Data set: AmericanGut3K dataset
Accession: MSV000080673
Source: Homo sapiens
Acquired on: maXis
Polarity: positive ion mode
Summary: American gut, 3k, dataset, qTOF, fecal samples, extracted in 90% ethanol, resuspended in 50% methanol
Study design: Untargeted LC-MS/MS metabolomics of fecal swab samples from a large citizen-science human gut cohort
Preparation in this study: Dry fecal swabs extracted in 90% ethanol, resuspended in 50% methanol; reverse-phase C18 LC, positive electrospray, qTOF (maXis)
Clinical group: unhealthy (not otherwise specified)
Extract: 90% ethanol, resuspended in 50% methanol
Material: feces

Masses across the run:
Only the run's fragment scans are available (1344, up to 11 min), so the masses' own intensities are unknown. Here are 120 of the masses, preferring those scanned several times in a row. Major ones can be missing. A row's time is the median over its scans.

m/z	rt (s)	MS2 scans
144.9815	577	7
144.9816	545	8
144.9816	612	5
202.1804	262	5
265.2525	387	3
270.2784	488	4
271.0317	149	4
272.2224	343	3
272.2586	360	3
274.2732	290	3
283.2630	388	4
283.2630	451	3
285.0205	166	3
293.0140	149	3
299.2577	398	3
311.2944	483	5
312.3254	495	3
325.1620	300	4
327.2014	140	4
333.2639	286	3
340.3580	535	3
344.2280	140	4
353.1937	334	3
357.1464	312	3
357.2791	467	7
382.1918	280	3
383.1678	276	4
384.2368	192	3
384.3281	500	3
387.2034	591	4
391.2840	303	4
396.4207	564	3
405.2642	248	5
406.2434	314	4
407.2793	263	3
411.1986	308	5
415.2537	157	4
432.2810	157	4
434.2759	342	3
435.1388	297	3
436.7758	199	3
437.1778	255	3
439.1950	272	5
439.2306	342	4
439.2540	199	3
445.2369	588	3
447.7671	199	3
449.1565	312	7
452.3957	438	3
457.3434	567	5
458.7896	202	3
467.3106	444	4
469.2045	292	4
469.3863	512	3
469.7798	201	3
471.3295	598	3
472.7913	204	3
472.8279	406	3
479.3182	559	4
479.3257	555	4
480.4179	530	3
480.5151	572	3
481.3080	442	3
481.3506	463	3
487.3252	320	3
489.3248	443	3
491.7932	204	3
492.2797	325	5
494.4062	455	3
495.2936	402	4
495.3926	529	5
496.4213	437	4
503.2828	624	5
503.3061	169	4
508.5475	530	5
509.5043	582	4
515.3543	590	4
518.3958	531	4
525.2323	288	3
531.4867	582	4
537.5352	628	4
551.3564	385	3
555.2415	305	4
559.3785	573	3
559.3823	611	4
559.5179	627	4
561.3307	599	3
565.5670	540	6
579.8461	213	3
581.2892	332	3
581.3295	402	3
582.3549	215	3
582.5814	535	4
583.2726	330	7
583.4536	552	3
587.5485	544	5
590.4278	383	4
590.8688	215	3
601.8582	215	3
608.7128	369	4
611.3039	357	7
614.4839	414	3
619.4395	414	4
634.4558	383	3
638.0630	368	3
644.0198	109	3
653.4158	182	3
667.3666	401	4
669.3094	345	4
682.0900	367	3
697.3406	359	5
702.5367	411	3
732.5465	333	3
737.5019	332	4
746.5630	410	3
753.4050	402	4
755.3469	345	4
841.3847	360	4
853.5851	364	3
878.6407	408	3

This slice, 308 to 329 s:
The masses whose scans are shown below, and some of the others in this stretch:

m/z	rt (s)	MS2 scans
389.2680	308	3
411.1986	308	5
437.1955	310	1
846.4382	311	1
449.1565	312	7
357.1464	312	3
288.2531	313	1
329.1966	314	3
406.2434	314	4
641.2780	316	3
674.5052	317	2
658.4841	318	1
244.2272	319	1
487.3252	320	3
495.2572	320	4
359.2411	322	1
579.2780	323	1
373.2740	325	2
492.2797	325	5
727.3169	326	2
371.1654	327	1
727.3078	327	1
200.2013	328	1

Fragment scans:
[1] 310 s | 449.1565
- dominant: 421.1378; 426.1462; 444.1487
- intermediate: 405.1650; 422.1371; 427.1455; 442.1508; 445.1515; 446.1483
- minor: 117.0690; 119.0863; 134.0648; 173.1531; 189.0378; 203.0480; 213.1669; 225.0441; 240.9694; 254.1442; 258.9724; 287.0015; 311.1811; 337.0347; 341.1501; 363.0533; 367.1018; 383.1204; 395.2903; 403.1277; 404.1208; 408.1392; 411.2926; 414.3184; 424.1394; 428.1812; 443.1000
Precursor loses CO2 to 405.1650. By mass alone: 119.0863 C9H11+, 117.0690 C9H9+.

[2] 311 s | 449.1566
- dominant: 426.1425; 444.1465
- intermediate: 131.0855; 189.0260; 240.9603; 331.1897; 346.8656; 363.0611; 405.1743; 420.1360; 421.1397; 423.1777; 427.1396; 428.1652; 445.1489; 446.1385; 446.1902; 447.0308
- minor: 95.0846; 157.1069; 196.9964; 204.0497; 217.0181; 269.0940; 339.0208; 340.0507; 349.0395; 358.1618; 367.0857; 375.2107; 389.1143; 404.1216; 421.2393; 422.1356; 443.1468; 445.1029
By mass alone: 131.0855 C10H11+, 95.0846 C7H11+.

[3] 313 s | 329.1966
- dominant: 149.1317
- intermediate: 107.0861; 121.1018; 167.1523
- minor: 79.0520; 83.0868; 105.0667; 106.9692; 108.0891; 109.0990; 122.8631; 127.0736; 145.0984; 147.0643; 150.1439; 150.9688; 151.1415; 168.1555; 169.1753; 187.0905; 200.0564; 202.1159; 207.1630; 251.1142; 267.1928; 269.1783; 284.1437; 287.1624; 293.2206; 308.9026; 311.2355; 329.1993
Ion C17H29O6+, likely [M+H]+ of C17H28O6; structure open. This scan alone may not settle the call. Confidence 0.81.
Peak formulas, by exact mass:
m/z 149.1317 C11H17+
m/z 147.0643 C6H11O4+
m/z 121.1018 C9H13+
m/z 107.0861 C8H11+

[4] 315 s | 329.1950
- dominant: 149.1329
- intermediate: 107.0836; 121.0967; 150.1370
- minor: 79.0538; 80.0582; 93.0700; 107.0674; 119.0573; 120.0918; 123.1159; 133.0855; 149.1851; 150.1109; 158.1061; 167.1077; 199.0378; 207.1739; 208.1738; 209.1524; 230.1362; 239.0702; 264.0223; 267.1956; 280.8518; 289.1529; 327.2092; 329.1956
Ion C17H29O6+, likely [M+H]+ of C17H28O6; structure open. This scan alone may not settle the call. Confidence 0.73.
Peak formulas, by exact mass:
m/z 329.1956 C17H29O6+ (precursor)
m/z 209.1524 C13H21O2+
m/z 207.1739 C14H23O+
m/z 149.1329 C11H17+
m/z 133.0855 C6H13O3+
m/z 123.1159 C9H15+
m/z 93.0700 C7H9+
m/z 79.0538 C6H7+

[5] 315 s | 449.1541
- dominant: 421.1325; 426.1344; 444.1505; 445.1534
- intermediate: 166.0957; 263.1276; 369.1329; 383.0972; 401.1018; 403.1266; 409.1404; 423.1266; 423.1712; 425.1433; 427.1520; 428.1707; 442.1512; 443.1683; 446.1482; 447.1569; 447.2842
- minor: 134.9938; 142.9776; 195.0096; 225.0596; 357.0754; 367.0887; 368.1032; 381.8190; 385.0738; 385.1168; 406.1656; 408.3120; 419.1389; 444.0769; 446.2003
Ion formula C19H31KNaO8+; adduct and structure open. This ion alone may not settle the call. Some main peaks are unassigned, so the spectrum may be mixed.

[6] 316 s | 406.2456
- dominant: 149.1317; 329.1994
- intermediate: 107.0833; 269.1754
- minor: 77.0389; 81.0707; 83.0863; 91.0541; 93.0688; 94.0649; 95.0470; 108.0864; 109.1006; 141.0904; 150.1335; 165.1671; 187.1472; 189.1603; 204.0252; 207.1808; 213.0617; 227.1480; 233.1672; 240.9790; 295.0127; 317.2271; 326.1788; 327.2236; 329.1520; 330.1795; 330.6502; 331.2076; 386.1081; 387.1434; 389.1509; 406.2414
Tentative composition C19H36NO8+. This scan alone may not settle the call. Confidence 0.87.
Peak formulas, by exact mass:
m/z 406.2414 C19H36NO8+ (precursor)
m/z 326.1788 C13H28NO8+ (C6H8 lost)
m/z 269.1754 C15H25O4+
m/z 187.1472 C14H19+
m/z 149.1317 C11H17+
m/z 141.0904 C8H13O2+
m/z 109.1006 C8H13+
m/z 93.0688 C7H9+
m/z 91.0541 C7H7+
m/z 83.0863 C6H11+
m/z 81.0707 C6H9+
m/z 77.0389 C6H5+

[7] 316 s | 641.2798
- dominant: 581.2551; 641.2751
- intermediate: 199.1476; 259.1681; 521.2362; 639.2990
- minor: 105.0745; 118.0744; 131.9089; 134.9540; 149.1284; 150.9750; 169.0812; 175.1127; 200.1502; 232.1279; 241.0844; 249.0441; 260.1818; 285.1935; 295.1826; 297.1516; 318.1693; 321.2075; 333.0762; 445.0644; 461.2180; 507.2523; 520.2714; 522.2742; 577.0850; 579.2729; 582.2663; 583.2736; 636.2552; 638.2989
Precursor loses C2H4O2 to 581.2551, C6H12O6 to 461.2180.

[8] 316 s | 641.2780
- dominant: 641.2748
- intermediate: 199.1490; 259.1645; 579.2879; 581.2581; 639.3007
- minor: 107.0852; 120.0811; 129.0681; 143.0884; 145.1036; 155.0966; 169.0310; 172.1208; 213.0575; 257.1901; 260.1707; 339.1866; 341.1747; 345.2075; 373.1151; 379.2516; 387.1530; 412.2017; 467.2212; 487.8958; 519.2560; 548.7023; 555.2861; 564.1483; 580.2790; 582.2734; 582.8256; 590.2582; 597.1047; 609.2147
Precursor loses C2H4O2 to 581.2581. By mass alone: 120.0811 C8H10N+, 107.0852 C8H11+.

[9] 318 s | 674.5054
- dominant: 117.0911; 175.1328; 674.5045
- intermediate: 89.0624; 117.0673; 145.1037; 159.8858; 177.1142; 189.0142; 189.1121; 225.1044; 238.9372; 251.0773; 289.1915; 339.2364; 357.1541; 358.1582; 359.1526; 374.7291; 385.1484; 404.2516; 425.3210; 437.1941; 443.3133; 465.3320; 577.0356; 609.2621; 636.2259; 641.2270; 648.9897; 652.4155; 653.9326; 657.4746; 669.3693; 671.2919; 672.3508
Ion formula C33H72NO12+; adduct and structure open. This scan alone may not settle the call.

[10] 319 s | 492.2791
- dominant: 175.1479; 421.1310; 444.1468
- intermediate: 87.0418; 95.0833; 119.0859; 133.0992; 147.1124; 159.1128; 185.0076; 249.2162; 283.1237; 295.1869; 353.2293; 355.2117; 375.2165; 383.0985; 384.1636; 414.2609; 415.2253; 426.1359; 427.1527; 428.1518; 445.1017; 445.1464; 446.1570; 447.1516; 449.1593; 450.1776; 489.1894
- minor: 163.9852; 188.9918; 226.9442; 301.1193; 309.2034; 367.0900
Tentative composition C23H42NO10+. This scan alone may not settle the call. Some main peaks are unassigned, so the spectrum may be mixed.

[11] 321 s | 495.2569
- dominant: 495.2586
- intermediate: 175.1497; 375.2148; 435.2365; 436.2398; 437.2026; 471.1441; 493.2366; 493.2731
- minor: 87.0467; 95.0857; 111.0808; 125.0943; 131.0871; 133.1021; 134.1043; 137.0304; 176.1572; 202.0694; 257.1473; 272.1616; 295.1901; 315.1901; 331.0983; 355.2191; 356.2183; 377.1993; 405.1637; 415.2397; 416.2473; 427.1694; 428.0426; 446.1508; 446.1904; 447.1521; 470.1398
Tentative composition C24H40NaO9+. This scan alone may not settle the call.

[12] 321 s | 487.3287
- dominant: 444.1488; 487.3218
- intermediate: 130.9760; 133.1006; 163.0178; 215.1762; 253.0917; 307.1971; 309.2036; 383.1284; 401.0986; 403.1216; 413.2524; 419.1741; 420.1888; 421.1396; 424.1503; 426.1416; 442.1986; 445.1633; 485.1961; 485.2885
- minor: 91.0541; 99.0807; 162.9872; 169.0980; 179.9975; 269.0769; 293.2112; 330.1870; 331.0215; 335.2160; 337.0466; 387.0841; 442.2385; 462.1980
By mass alone: 133.1006 C10H13+, 99.0807 C6H11O+, 91.0541 C7H7+.

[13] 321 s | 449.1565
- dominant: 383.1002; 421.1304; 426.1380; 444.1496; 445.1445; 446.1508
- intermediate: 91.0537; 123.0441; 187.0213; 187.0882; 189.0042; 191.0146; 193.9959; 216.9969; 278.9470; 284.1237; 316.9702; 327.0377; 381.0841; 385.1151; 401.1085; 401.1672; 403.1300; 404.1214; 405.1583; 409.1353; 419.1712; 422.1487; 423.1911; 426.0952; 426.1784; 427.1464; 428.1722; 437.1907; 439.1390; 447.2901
By mass alone: 123.0441 C7H7O2+, 91.0537 C7H7+.

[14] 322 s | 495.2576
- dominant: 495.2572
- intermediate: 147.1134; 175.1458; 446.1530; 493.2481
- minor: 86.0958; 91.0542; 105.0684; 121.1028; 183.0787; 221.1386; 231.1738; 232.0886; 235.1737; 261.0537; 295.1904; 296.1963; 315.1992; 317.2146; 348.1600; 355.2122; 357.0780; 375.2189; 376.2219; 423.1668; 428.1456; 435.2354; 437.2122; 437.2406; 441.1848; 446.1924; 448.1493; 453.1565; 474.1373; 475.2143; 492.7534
Precursor loses C2H4O2 to 435.2354. By mass alone: 91.0542 C7H7+, 86.0958 C5H12N+.

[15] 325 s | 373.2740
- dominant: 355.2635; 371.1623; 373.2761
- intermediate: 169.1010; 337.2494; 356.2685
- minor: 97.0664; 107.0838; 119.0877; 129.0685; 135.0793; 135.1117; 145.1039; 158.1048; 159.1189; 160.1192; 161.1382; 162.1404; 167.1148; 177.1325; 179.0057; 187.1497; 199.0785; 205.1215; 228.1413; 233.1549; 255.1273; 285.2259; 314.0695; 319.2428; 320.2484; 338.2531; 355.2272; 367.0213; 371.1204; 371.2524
Ion C24H37O3+, likely [M+H]+ of C24H36O3; structure open. Confidence 0.74.
Peak formulas, by exact mass:
m/z 373.2761 C24H37O3+ (precursor)
m/z 355.2635 C24H35O2+ (H2O lost)
m/z 319.2428 C24H31+ (3 H2O lost)
m/z 205.1215 C13H17O2+
m/z 169.1010 C13H13+

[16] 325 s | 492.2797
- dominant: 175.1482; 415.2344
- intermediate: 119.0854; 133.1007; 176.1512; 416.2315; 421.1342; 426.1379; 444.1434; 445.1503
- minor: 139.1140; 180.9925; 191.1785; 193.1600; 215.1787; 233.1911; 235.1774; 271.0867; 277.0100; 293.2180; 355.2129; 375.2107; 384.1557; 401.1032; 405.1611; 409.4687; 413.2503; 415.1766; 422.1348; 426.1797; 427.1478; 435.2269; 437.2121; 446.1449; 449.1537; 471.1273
Ion C23H42NO10+, likely [M+NH4]+ of C23H38O10; structure open. This scan alone may not settle the call. Confidence 0.87.
Peak formulas, by exact mass:
m/z 415.2344 C21H35O8+ (C2H7NO2 lost)
m/z 413.2503 C22H37O7+ (CH5NO3 lost)
m/z 215.1787 C16H23+
m/z 191.1785 C14H23+
m/z 175.1482 C13H19+
m/z 133.1007 C10H13+
m/z 119.0854 C9H11+

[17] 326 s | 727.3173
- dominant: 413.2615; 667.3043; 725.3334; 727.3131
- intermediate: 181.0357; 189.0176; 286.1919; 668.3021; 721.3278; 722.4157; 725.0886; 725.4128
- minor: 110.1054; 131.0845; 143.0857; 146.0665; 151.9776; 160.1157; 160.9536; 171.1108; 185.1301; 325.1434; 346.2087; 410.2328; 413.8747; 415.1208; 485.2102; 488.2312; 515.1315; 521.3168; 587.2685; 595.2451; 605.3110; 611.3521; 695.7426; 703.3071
Tentative composition C33H52NaO16+. This ion alone may not settle the call.

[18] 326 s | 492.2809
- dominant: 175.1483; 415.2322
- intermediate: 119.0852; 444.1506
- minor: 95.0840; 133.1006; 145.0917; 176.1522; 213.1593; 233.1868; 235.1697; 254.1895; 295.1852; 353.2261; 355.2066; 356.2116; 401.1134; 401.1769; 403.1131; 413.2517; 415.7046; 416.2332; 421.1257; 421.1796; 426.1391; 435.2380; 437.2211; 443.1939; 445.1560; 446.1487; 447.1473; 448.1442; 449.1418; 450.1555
Ion C23H42NO10+, likely [M+NH4]+ of C23H38O10; structure open. This scan alone may not settle the call. Confidence 0.87.
Peak formulas, by exact mass:
m/z 415.2322 C21H35O8+ (C2H7NO2 lost)
m/z 175.1483 C13H19+
m/z 133.1006 C10H13+
m/z 119.0852 C9H11+

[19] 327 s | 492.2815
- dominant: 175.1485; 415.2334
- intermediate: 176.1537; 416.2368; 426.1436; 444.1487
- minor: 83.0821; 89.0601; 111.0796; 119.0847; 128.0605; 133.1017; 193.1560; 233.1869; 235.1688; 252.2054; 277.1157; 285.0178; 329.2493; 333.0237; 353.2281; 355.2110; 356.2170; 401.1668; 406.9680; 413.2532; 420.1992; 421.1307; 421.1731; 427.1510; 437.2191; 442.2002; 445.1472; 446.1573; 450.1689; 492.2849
Ion C23H42NO10+, likely [M+NH4]+ of C23H38O10; structure open. This scan alone may not settle the call. Confidence 0.87.
Peak formulas, by exact mass:
m/z 492.2849 C23H42NO10+ (precursor)
m/z 415.2334 C21H35O8+ (C2H7NO2 lost)
m/z 355.2110 C19H31O6+
m/z 175.1485 C13H19+
m/z 133.1017 C10H13+
m/z 119.0847 C9H11+

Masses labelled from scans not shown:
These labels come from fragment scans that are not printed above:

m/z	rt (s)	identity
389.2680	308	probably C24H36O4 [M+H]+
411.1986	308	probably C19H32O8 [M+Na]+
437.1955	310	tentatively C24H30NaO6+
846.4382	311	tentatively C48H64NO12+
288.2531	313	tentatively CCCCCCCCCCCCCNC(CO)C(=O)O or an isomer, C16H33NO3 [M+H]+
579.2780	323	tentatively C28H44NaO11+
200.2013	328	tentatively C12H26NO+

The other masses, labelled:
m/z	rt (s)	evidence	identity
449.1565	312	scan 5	probably C19H31KNaO8+ (the spectrum may be mixed)
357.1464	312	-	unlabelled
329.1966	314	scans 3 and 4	probably C17H28O6 [M+H]+
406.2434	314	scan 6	tentatively C19H36NO8+
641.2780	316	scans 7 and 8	unlabelled
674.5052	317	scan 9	probably C33H72NO12+
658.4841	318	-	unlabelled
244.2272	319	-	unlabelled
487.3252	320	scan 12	unlabelled
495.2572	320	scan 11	tentatively C24H40NaO9+
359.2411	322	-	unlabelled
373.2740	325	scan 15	probably C24H36O3 [M+H]+
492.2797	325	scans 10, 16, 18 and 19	probably C23H38O10 [M+NH4]+
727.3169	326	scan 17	tentatively C33H52NaO16+
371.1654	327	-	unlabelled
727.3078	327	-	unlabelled